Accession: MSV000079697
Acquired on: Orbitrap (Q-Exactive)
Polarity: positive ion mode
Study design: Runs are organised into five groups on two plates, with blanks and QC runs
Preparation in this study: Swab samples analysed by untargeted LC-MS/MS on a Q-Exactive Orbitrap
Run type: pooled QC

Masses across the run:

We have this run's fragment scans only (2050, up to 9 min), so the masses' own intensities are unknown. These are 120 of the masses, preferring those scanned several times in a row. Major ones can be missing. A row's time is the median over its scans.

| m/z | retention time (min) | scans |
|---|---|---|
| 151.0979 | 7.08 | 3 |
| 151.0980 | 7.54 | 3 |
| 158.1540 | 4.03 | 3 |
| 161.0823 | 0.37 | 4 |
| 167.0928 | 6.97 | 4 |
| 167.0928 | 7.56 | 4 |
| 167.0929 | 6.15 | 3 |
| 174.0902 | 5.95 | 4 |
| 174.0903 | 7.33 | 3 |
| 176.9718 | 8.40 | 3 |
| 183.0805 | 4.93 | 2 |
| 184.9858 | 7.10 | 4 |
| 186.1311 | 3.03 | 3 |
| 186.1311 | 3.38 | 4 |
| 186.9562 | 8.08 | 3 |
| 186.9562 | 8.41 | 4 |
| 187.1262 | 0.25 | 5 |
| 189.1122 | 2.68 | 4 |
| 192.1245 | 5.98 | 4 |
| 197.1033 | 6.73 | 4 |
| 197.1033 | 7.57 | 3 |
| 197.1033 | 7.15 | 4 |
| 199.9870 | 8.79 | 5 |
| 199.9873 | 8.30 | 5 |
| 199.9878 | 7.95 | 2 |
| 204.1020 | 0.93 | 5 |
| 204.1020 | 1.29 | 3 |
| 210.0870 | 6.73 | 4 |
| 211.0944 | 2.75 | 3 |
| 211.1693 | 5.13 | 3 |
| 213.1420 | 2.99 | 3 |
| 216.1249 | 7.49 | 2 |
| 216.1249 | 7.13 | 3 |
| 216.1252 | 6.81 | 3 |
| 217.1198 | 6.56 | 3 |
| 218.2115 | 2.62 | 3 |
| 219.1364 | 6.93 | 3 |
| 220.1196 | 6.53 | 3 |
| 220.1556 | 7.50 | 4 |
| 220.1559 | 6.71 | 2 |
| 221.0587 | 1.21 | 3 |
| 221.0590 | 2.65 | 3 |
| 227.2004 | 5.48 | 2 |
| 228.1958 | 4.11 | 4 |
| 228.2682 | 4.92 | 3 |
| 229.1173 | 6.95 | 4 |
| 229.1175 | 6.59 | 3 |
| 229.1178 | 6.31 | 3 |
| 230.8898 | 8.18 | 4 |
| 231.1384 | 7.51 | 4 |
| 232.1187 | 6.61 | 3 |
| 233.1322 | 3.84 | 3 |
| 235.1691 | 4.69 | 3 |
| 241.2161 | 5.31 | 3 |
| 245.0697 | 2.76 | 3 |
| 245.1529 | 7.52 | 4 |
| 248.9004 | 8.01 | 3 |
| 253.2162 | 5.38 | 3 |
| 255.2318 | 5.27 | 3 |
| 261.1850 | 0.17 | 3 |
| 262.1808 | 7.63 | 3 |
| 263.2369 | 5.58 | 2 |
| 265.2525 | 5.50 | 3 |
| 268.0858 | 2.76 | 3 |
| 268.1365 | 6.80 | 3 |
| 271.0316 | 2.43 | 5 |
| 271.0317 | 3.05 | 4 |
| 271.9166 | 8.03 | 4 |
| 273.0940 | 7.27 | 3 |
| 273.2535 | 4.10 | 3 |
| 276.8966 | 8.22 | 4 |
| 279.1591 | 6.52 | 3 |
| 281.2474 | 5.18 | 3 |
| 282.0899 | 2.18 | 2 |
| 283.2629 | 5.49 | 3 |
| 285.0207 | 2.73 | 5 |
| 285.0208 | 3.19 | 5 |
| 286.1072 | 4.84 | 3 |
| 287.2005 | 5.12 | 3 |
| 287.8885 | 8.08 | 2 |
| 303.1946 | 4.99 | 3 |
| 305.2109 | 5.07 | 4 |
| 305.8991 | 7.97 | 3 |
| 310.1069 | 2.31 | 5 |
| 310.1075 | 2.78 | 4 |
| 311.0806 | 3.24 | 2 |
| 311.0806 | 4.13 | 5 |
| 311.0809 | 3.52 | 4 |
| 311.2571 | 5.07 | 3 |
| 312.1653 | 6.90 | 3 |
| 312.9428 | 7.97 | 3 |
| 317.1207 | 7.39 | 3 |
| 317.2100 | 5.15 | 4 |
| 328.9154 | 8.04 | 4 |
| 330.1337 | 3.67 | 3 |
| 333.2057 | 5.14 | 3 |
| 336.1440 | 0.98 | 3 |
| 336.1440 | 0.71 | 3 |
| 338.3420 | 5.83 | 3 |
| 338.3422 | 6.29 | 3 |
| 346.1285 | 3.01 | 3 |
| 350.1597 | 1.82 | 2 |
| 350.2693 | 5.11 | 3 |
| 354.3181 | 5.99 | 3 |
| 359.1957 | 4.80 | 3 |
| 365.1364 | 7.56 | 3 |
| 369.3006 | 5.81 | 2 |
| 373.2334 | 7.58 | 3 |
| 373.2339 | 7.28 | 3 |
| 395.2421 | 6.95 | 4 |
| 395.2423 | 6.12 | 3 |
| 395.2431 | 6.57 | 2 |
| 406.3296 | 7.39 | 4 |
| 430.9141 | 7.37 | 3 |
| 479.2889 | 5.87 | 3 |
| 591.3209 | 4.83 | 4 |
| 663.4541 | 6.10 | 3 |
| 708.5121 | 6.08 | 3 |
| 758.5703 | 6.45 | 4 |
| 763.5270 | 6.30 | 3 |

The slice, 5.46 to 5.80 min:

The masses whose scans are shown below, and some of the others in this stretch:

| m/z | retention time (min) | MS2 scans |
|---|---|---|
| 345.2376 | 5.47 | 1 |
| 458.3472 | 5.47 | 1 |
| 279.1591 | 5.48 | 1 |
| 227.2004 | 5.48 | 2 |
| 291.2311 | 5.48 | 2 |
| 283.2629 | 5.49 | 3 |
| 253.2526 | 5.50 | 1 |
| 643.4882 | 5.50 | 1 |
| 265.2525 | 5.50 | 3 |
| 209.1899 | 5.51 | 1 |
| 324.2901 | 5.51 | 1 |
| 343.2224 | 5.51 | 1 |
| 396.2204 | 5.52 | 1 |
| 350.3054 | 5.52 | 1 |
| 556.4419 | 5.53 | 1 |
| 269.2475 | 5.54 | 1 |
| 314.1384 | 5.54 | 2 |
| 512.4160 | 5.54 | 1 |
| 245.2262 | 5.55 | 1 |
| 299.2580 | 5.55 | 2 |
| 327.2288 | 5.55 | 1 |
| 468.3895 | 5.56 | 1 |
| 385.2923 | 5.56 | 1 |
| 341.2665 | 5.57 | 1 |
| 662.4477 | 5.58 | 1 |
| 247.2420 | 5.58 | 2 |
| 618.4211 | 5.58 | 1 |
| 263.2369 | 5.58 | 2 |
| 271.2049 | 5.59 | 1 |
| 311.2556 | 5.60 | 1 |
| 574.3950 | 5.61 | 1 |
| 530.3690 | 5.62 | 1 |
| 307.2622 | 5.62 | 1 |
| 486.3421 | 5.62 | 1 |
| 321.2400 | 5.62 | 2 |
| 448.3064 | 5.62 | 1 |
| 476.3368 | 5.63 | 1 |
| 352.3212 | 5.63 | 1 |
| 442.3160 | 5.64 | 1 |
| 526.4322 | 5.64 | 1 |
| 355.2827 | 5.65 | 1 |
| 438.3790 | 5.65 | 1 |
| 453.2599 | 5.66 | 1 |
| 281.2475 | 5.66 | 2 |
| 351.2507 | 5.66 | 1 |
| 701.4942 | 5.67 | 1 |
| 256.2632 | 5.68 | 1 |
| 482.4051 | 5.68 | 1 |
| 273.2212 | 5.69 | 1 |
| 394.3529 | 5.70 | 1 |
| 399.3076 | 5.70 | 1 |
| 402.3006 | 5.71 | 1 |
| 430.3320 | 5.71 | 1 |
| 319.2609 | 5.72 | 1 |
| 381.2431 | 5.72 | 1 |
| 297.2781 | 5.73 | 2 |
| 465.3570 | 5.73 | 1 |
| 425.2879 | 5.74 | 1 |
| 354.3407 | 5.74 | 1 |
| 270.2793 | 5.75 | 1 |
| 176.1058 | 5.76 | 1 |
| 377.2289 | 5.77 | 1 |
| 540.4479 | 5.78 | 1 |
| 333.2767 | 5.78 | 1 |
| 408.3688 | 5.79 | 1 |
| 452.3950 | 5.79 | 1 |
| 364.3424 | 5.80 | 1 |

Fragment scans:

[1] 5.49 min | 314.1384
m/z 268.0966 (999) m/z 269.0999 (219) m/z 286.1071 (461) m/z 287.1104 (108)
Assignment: [M+H]+ of C18H19NO4: Coumarin 314, CCOC(=O)c1cc2cc3c4c(c2oc1=O)CCCN4CCC3. Confidence 0.94. Likely class: Coumarins and derivatives.
Peak formulas, by exact mass:
268.0966 C16H14NO3+ loss of C2H6O
Ranked candidates for C18H19NO4 [M+H]+:
Coumarin 314, CCOC(=O)c1cc2cc3c4c(c2oc1=O)CCCN4CCC3: 0.94
none of these: 0.06

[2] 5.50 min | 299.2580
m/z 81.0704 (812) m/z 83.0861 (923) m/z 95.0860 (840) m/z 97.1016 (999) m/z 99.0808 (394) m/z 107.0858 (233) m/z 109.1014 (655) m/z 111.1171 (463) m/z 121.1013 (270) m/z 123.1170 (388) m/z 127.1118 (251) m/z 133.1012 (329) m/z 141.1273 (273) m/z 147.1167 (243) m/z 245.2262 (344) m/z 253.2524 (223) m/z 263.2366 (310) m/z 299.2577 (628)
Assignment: The ion is C18H35O3+. Confidence 1.00.
Peak formulas, by exact mass:
81.0704 C6H9+
83.0861 C6H11+
95.0860 C7H11+
97.1016 C7H13+
99.0808 C6H11O+
107.0858 C8H11+
109.1014 C8H13+
111.1171 C8H15+
121.1013 C9H13+
123.1170 C9H15+
127.1118 C8H15O+
133.1012 C10H13+
141.1273 C9H17O+
147.1167 C11H15+
245.2262 C18H29+ loss of 3 H2O
253.2524 C17H33O+ loss of CH2O2
263.2366 C18H31O+ loss of 2 H2O
299.2577 precursor

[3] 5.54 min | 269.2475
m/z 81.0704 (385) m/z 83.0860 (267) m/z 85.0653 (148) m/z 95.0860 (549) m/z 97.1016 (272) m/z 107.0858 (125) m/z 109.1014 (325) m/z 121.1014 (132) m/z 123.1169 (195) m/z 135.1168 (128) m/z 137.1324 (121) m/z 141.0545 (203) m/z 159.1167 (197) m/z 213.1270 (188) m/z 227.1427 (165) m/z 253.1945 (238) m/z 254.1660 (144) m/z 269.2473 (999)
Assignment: The ion is C17H33O2+. Confidence 0.99.
Peak formulas, by exact mass:
81.0704 C6H9+
83.0860 C6H11+
85.0653 C5H9O+
95.0860 C7H11+
97.1016 C7H13+
107.0858 C8H11+
109.1014 C8H13+
121.1014 C9H13+
123.1169 C9H15+
135.1168 C10H15+
137.1324 C10H17+
269.2473 precursor

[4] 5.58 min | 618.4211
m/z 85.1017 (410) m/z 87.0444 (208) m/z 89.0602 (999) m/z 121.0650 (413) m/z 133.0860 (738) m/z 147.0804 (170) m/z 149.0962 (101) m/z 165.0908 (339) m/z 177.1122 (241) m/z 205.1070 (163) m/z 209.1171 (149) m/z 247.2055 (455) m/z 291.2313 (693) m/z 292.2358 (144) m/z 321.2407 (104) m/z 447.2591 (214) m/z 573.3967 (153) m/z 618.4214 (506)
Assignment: Likely formula C32H56O10 ([M+NH4]+, ion C32H60NO10+). Confidence 0.98.
Peak formulas, by exact mass:
85.1017 C6H13+
87.0444 C4H7O2+
89.0602 C4H9O2+
121.0650 C8H9O+
133.0860 C6H13O3+
147.0804 C10H11O+
149.0962 C10H13O+
165.0908 C10H13O2+
177.1122 C8H17O4+
205.1070 C9H17O5+
209.1171 C12H17O3+
247.2055 C17H27O+
447.2591 C22H39O9+
618.4214 precursor

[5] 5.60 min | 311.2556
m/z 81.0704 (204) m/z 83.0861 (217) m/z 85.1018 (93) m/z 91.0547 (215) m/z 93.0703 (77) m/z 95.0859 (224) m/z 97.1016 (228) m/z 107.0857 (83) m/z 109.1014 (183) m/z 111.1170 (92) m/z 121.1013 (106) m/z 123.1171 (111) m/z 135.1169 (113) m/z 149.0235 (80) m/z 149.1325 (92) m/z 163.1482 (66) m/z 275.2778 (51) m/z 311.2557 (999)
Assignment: Likely formula C17H36O3 ([M+Na]+, ion C17H36NaO3+). Another ion of the same compound would help confirm this. Confidence 0.90.
Peak formulas, by exact mass:
81.0704 C6H9+
83.0861 C6H11+
85.1018 C6H13+
93.0703 C7H9+
95.0859 C7H11+
97.1016 C7H13+
107.0857 C8H11+
109.1014 C8H13+
111.1170 C8H15+
121.1013 C9H13+
123.1171 C9H15+
135.1169 C10H15+
149.1325 C11H17+
163.1482 C12H19+
311.2557 precursor

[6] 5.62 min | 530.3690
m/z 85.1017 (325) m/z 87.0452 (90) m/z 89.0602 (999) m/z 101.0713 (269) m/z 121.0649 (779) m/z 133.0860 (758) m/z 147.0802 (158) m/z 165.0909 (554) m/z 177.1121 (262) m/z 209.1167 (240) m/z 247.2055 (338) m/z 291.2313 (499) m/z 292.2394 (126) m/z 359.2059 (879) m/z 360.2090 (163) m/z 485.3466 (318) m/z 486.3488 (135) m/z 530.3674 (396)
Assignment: By mass alone: 133.0860 C6H13O3+, 121.0649 C8H9O+, 101.0713 C4H9N2O+, 89.0602 C4H9O2+, 85.1017 C6H13+.

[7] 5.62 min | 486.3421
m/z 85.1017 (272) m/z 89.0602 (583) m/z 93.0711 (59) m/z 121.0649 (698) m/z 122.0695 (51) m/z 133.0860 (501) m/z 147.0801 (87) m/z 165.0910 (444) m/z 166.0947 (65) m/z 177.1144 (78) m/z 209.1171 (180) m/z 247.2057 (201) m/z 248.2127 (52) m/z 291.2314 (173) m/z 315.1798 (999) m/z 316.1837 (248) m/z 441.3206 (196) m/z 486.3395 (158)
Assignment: Likely formula C26H44O7 ([M+NH4]+, ion C26H48NO7+). Confidence 0.75.
Peak formulas, by exact mass:
85.1017 C6H13+
121.0649 C8H9O+
147.0801 C10H11O+
165.0910 C10H13O2+
209.1171 C12H17O3+
247.2057 C17H27O+
486.3395 precursor
Ranked candidates for C26H44O7 [M+NH4]+:
CCCCCCCCCc1ccc(OCCOCCOCCOCCOCCC(=O)O)cc1: 0.13
none of these: 0.87

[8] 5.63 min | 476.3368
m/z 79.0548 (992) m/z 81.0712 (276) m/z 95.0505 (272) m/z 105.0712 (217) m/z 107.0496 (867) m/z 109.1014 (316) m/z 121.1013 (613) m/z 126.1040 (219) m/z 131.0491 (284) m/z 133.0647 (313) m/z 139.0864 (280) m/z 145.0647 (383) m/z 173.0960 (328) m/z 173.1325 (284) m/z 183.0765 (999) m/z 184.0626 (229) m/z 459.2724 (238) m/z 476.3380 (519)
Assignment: Best ion formula, uncertain: C28H46NO5+. Confidence 0.82.
Peak formulas, by exact mass:
79.0548 C6H7+
107.0496 C7H7O+
109.1014 C8H13+
121.1013 C9H13+
131.0491 C9H7O+
133.0647 C9H9O+
145.0647 C10H9O+
173.0960 C12H13O+
173.1325 C13H17+
476.3380 precursor

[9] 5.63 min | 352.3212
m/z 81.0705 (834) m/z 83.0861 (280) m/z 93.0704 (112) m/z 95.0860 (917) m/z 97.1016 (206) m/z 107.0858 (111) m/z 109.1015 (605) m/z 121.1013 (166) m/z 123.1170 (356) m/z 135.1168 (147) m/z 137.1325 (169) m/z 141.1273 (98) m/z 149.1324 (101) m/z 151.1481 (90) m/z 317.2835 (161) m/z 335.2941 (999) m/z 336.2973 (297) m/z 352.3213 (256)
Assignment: A weak lead: FA 22:3, C22H38O2, [M+NH4]+. Confidence 0.55.
Peak formulas, by exact mass:
81.0705 C6H9+
83.0861 C6H11+
93.0704 C7H9+
95.0860 C7H11+
97.1016 C7H13+
107.0858 C8H11+
109.1015 C8H13+
121.1013 C9H13+
123.1170 C9H15+
135.1168 C10H15+
137.1325 C10H17+
141.1273 C9H17O+
149.1324 C11H17+
151.1481 C11H19+
335.2941 C22H39O2+ loss of NH3
352.3213 precursor

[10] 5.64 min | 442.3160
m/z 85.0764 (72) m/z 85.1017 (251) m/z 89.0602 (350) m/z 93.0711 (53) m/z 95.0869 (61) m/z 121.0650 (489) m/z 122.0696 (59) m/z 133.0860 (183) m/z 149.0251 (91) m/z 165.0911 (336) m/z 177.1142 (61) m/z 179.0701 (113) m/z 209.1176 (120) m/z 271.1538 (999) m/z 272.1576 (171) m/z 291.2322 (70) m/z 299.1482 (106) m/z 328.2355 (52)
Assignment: Likely formula C24H40O6 ([M+NH4]+, ion C24H44NO6+). Confidence 0.76.
Peak formulas, by exact mass:
85.1017 C6H13+
93.0711 C7H9+
121.0650 C8H9O+
165.0911 C10H13O2+
179.0701 C10H11O3+
209.1176 C12H17O3+
271.1538 C14H23O5+
291.2322 C19H31O2+

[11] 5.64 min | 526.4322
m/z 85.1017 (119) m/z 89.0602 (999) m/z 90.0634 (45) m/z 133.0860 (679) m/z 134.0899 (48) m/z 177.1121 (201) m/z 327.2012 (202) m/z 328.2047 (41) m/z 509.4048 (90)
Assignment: Likely formula C27H56O8 ([M+NH4]+, ion C27H60NO8+). Confidence 0.97. Likely class: Organooxygen compounds.
Peak formulas, by exact mass:
85.1017 C6H13+
327.2012 C14H31O8+
509.4048 C27H57O8+ loss of NH3
Ranked candidates for C27H56O8 [M+NH4]+:
CCCCCCCCCCCCCOCCOCCOCCOCCOCCOCCOCCO: 0.19
CCCCCCCCCCCC(C)OCCOCCOCCOCCOCCOCCOCCO (in silico): 0.10
none of these: 0.71

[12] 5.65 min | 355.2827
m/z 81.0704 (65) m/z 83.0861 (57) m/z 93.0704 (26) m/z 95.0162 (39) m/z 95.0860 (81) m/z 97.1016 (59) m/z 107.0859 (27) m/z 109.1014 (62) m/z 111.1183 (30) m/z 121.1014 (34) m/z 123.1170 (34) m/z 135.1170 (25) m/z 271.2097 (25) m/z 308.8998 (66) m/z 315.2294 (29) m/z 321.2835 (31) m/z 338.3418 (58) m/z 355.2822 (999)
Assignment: By mass alone: 135.1170 C10H15+, 123.1170 C9H15+, 121.1014 C9H13+, 109.1014 C8H13+, 107.0859 C8H11+, 97.1016 C7H13+, 95.0860 C7H11+, 93.0704 C7H9+, 83.0861 C6H11+, 81.0704 C6H9+.

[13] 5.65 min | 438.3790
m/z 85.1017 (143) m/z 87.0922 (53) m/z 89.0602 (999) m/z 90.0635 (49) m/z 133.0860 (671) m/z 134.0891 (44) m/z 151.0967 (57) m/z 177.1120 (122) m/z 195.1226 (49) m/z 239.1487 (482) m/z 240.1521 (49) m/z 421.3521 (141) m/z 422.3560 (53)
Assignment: Likely formula C23H48O6 ([M+NH4]+, ion C23H52NO6+). Confidence 0.99. Likely class: Organooxygen compounds.
Peak formulas, by exact mass:
85.1017 C6H13+
151.0967 C6H15O4+
195.1226 C8H19O5+
239.1487 C10H23O6+
421.3521 C23H49O6+ loss of NH3

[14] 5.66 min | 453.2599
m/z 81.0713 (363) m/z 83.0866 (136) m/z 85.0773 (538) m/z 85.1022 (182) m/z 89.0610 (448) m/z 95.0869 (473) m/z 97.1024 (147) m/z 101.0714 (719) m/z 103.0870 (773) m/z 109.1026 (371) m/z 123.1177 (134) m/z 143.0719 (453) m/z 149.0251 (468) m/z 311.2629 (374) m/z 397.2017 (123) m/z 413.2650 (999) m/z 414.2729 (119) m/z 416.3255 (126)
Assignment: By mass alone: 103.0870 C4H11N2O+, 101.0714 C4H9N2O+.

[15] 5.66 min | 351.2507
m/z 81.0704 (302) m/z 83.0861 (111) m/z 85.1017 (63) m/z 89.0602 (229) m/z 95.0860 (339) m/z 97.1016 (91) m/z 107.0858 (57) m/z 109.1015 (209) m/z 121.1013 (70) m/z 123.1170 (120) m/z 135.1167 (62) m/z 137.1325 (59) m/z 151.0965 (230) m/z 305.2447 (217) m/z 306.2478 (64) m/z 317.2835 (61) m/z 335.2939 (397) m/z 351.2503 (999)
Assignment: Likely formula C19H36O4 ([M+Na]+, ion C19H36NaO4+). Confidence 0.85.
Peak formulas, by exact mass:
81.0704 C6H9+
83.0861 C6H11+
85.1017 C6H13+
95.0860 C7H11+
97.1016 C7H13+
107.0858 C8H11+
109.1015 C8H13+
121.1013 C9H13+
123.1170 C9H15+
135.1167 C10H15+
137.1325 C10H17+
151.0965 C6H15O4+
351.2503 precursor

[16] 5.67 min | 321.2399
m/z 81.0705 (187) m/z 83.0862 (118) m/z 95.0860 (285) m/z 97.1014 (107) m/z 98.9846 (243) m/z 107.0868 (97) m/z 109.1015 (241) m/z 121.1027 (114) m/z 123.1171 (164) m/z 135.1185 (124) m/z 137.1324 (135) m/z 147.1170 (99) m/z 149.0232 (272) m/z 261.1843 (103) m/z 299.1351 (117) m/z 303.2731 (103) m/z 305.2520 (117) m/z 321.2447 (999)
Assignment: By mass alone: 137.1324 C10H17+, 123.1171 C9H15+, 109.1015 C8H13+, 97.1014 C7H13+, 95.0860 C7H11+, 83.0862 C6H11+, 81.0705 C6H9+. Formula candidates: C18H34NaO3+, score 0.10.

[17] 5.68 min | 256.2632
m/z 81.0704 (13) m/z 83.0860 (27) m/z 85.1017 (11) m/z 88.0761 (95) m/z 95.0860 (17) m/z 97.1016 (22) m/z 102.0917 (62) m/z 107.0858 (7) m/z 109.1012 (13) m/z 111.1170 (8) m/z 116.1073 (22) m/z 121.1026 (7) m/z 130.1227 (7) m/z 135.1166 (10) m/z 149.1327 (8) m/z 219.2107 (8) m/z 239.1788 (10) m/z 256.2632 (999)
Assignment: The ion is C16H34NO+. Confidence 1.00. Likely class: Fatty Acyls.
Peak formulas, by exact mass:
81.0704 C6H9+
83.0860 C6H11+
85.1017 C6H13+
88.0761 C4H10NO+
95.0860 C7H11+
97.1016 C7H13+
102.0917 C5H12NO+
107.0858 C8H11+
109.1012 C8H13+
111.1170 C8H15+
116.1073 C6H14NO+
130.1227 C7H16NO+
135.1166 C10H15+
256.2632 precursor

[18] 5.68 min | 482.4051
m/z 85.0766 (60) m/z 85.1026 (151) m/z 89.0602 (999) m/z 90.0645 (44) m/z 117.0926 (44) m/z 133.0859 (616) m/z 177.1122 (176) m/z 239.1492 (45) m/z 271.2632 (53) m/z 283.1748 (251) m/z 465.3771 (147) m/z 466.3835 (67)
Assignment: Likely formula C25H52O7 ([M+NH4]+, ion C25H56NO7+). Confidence 0.84. Likely class: Organooxygen compounds. A better scan would help confirm this.
Peak formulas, by exact mass:
239.1492 C10H23O6+
Ranked candidates for C25H52O7 [M+NH4]+:
CCCCCCCCCCCCCOCCOCCOCCOCCOCCOCCO: 0.22
CCCCCCCCCCCC(C)OCCOCCOCCOCCOCCOCCO (in silico): 0.06
none of these: 0.72

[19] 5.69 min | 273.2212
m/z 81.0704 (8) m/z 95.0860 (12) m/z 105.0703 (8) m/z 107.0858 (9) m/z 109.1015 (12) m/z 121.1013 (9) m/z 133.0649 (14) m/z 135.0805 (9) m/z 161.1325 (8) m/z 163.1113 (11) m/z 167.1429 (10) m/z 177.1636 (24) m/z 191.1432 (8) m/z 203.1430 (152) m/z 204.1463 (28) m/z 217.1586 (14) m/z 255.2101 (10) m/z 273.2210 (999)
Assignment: The ion is C19H29O+. Confidence 0.99.
Peak formulas, by exact mass:
81.0704 C6H9+
95.0860 C7H11+
105.0703 C8H9+
107.0858 C8H11+
109.1015 C8H13+
121.1013 C9H13+
133.0649 C9H9O+
135.0805 C9H11O+
161.1325 C12H17+
163.1113 C11H15O+
167.1429 C11H19O+
177.1636 C13H21+ loss of C6H8O
191.1432 C13H19O+ loss of C6H10
203.1430 C14H19O+ loss of C5H10
217.1586 C15H21O+ loss of C4H8
273.2210 precursor

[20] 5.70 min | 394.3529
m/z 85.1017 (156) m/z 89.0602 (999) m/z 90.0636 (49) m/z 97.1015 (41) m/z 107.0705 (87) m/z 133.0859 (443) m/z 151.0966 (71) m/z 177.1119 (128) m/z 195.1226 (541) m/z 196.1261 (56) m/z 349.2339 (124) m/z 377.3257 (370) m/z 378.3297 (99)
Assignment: Likely formula C21H44O5 ([M+NH4]+, ion C21H48NO5+). Confidence 0.96. Likely class: Organooxygen compounds.
Peak formulas, by exact mass:
85.1017 C6H13+
97.1015 C7H13+
107.0705 C4H11O3+
151.0966 C6H15O4+
195.1226 C8H19O5+

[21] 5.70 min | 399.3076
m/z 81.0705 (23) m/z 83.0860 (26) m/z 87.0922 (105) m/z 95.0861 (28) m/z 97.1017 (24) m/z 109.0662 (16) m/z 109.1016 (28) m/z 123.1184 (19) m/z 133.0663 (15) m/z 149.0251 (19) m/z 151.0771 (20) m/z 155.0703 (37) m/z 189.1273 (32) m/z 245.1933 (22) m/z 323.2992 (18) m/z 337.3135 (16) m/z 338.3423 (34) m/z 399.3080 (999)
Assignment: Elutes with scan 20, and the two masses fit one molecule, C21H44O5, as [M+NH4]+ there and [M+Na]+ here. So this ion is probably C21H44NaO5+.

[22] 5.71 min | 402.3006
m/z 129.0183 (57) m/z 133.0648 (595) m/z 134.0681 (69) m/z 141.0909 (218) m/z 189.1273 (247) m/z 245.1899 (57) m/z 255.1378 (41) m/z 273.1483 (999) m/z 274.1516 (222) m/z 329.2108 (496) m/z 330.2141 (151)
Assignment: Formula candidates: C25H40NO3+, score 0.85. Top candidate: [M+H]+ of C25H39NO3. Assuming C25H40NO3+: assigned ions: 329.2108 C21H29O3+, 273.1483 C17H21O3+, 245.1899 C17H25O+, 189.1273 C13H17O+, 141.0909 C8H13O2+, 133.0648 C9H9O+.

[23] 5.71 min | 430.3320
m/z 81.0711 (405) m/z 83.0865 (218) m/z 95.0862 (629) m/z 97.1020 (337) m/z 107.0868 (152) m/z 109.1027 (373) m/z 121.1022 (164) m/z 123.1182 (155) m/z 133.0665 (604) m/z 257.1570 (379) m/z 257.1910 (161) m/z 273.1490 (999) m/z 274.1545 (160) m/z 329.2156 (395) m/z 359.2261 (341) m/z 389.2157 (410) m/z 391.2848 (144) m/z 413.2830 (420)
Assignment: By mass alone: 95.0862 C7H11+.

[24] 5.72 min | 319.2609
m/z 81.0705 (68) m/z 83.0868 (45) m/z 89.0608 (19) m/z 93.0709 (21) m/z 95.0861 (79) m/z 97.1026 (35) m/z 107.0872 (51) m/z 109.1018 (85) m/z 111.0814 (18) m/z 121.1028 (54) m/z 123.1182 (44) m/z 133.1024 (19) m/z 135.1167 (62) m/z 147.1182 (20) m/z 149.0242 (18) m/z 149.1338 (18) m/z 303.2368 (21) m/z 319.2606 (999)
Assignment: Best ion formula, uncertain: C19H36NaO2+.

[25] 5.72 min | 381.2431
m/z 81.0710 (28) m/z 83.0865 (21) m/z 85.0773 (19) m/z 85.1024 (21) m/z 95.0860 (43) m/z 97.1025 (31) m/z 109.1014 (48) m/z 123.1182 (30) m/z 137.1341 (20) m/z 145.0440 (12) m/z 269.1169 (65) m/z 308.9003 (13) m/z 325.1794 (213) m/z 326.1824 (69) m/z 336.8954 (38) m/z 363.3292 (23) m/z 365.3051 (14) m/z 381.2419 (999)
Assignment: By mass alone: 109.1014 C8H13+, 95.0860 C7H11+.

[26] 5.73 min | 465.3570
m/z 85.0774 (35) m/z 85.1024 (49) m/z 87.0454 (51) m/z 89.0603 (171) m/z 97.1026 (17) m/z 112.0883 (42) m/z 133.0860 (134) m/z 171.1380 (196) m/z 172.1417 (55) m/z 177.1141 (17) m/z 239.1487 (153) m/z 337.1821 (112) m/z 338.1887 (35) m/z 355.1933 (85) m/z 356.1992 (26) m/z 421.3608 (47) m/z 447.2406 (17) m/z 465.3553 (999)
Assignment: By mass alone: 171.1380 C10H19O2+, 133.0860 C6H13O3+, 89.0603 C4H9O2+.

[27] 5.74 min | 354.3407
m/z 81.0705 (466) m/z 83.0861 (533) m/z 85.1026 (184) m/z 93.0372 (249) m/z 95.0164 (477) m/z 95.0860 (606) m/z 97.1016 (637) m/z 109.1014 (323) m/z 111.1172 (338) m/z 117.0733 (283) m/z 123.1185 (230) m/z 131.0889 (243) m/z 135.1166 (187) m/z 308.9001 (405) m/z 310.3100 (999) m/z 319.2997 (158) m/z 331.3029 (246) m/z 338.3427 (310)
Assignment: By mass alone: 135.1166 C10H15+, 111.1172 C8H15+, 109.1014 C8H13+, 97.1016 C7H13+, 95.0860 C7H11+, 83.0861 C6H11+, 81.0705 C6H9+.

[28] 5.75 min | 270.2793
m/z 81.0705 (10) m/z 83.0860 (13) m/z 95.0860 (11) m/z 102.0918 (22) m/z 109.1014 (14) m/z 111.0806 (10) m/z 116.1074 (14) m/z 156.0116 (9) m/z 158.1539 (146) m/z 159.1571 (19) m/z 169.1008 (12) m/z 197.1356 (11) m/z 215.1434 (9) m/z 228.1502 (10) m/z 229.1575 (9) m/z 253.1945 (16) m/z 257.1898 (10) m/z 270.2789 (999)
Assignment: Likely formula C17H35NO ([M+H]+, ion C17H36NO+). Confidence 0.87.
Peak formulas, by exact mass:
81.0705 C6H9+
83.0860 C6H11+
95.0860 C7H11+
102.0918 C5H12NO+
109.1014 C8H13+
111.0806 C7H11O+
116.1074 C6H14NO+
158.1539 C9H20NO+
270.2789 precursor
Ranked candidates for C17H35NO [M+H]+:
N-octylnonanamide, CCCCCCCCNC(=O)CCCCCCCC: 0.27
7-methyl-N-octyloctanamide, CCCCCCCCNC(=O)CCCCCC(C)C: 0.04
none of these: 0.69

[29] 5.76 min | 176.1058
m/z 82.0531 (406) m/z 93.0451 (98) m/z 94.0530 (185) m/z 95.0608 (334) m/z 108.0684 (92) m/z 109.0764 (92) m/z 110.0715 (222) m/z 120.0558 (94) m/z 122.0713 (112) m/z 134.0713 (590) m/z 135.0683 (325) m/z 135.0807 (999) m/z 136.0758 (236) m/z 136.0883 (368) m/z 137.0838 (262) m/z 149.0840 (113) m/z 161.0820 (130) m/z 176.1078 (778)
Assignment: By mass alone: 136.0758 C8H10NO+, 135.0807 C9H11O+, 134.0713 C7H8N3+, 122.0713 C6H8N3+, 120.0558 C6H6N3+, 110.0715 C5H8N3+, 109.0764 C6H9N2+.

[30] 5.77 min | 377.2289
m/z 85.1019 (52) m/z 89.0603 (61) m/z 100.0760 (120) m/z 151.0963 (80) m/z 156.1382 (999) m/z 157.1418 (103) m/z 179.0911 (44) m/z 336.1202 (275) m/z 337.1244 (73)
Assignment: By mass alone: 156.1382 C9H18NO+, 100.0760 C5H10NO+, 89.0603 C4H9O2+, 85.1019 C6H13+. Formula candidates: C17H33N2O7+, score 0.12.

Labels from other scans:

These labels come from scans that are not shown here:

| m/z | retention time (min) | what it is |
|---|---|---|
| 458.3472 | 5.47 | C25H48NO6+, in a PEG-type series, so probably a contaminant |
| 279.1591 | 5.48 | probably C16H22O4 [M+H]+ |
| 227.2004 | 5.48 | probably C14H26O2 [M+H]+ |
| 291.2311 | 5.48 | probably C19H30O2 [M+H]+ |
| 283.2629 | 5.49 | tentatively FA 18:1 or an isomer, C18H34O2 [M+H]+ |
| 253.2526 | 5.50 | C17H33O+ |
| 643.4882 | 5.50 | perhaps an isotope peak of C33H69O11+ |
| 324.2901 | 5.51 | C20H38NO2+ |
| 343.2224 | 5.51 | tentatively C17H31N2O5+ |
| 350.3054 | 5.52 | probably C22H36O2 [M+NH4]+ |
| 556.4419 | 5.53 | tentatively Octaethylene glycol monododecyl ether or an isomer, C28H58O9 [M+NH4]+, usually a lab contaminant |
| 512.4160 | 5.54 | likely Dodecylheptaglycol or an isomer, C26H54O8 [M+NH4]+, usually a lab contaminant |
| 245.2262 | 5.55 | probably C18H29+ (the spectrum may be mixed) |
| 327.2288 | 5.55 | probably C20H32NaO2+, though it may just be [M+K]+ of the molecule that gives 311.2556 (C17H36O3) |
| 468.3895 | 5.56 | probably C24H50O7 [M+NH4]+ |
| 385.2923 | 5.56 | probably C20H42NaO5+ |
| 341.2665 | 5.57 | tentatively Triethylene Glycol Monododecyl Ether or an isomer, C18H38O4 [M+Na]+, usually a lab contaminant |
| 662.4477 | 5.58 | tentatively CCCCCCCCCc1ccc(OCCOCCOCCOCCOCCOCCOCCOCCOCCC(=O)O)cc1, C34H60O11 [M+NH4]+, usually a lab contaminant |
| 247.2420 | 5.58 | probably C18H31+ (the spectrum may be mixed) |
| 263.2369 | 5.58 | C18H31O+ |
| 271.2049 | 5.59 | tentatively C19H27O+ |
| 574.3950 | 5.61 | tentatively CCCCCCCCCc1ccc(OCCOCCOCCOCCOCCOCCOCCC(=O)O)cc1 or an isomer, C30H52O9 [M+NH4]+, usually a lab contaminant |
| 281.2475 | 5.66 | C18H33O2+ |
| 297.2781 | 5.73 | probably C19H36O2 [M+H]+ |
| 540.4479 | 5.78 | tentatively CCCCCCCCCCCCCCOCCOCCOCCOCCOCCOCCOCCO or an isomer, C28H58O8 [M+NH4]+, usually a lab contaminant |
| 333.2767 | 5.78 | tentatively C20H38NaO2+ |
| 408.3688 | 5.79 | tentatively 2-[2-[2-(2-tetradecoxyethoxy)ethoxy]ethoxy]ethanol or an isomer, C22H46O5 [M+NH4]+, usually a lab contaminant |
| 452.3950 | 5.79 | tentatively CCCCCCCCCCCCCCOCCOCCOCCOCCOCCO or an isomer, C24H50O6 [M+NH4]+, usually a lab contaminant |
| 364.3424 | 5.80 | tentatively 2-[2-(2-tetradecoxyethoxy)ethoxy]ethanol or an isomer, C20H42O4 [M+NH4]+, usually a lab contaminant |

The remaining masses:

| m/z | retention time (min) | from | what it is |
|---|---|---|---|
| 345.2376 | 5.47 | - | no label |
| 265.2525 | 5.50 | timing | probably [M+H-H2O]+ of the molecule that gives 283.2629 (tentatively FA 18:1 or an isomer) |
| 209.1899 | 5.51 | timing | probably [M+H-H2O]+ of the molecule that gives 227.2004 (C14H26O2) |
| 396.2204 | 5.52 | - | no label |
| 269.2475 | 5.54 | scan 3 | C17H33O2+ |
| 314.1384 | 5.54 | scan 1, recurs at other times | Coumarin 314, C18H19NO4 [M+H]+, usually a lab contaminant (perhaps background, or a peak's tail) |
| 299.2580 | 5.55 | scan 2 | C18H35O3+ |
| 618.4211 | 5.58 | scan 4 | probably C32H56O10 [M+NH4]+, in a PEG-type series, so probably a contaminant |
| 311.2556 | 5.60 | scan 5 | probably C17H36O3 [M+Na]+ |
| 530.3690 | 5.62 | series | likely an ethoxylated polymer, in a series with steps of C2H4O |
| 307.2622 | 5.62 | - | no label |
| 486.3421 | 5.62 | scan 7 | probably C26H44O7 [M+NH4]+, in a PEG-type series, so probably a contaminant |
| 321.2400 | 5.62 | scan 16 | no label |
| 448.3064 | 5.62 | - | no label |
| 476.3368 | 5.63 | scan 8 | tentatively C28H46NO5+ |
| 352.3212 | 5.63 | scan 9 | tentatively FA 22:3, C22H38O2 [M+NH4]+ |
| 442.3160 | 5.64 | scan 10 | probably C24H40O6 [M+NH4]+, in a PEG-type series, so probably a contaminant |
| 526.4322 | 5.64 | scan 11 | probably C27H56O8 [M+NH4]+ |
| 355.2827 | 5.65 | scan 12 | no label |
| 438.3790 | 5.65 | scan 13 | probably C23H48O6 [M+NH4]+ |
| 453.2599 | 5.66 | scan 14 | no label |
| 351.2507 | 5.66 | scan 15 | probably C19H36O4 [M+Na]+ |
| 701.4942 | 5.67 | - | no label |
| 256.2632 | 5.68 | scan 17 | C16H34NO+ |
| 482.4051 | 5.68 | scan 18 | probably C25H52O7 [M+NH4]+ |
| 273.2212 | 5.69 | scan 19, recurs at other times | C19H29O+ (perhaps background, or a peak's tail) |
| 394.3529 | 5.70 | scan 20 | probably C21H44O5 [M+NH4]+ |
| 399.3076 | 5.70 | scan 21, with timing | probably [M+Na]+ of the molecule that gives 394.3529 (C21H44O5) |
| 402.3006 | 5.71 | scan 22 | no label |
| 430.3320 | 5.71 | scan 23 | no label |
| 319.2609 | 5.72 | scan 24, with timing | probably [M+Na]+ of the molecule that gives 297.2781 (C19H36O2) |
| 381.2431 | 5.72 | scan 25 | no label |
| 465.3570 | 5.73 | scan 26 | no label |
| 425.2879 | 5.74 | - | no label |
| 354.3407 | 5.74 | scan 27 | no label |
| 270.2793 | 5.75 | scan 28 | probably C17H35NO [M+H]+ |
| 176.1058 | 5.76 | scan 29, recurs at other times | no label (perhaps background, or a peak's tail) |
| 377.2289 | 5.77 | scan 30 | no label |

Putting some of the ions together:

- At 5.48 min, 2 masses probably come from one molecule, C14H26O2: 227.2004 [M+H]+ and 209.1899 [M+H-H2O]+.
- At 5.49 min, 2 masses probably come from one molecule, tentatively FA 18:1 or an isomer (C18H34O2): 283.2629 [M+H]+ and 265.2525 [M+H-H2O]+.
- At 5.70 min, 2 masses probably come from one molecule, C21H44O5: 394.3529 [M+NH4]+ and 399.3076 [M+Na]+.
- At 5.73 min, 2 masses probably come from one molecule, C19H36O2: 297.2781 [M+H]+ and 319.2609 [M+Na]+.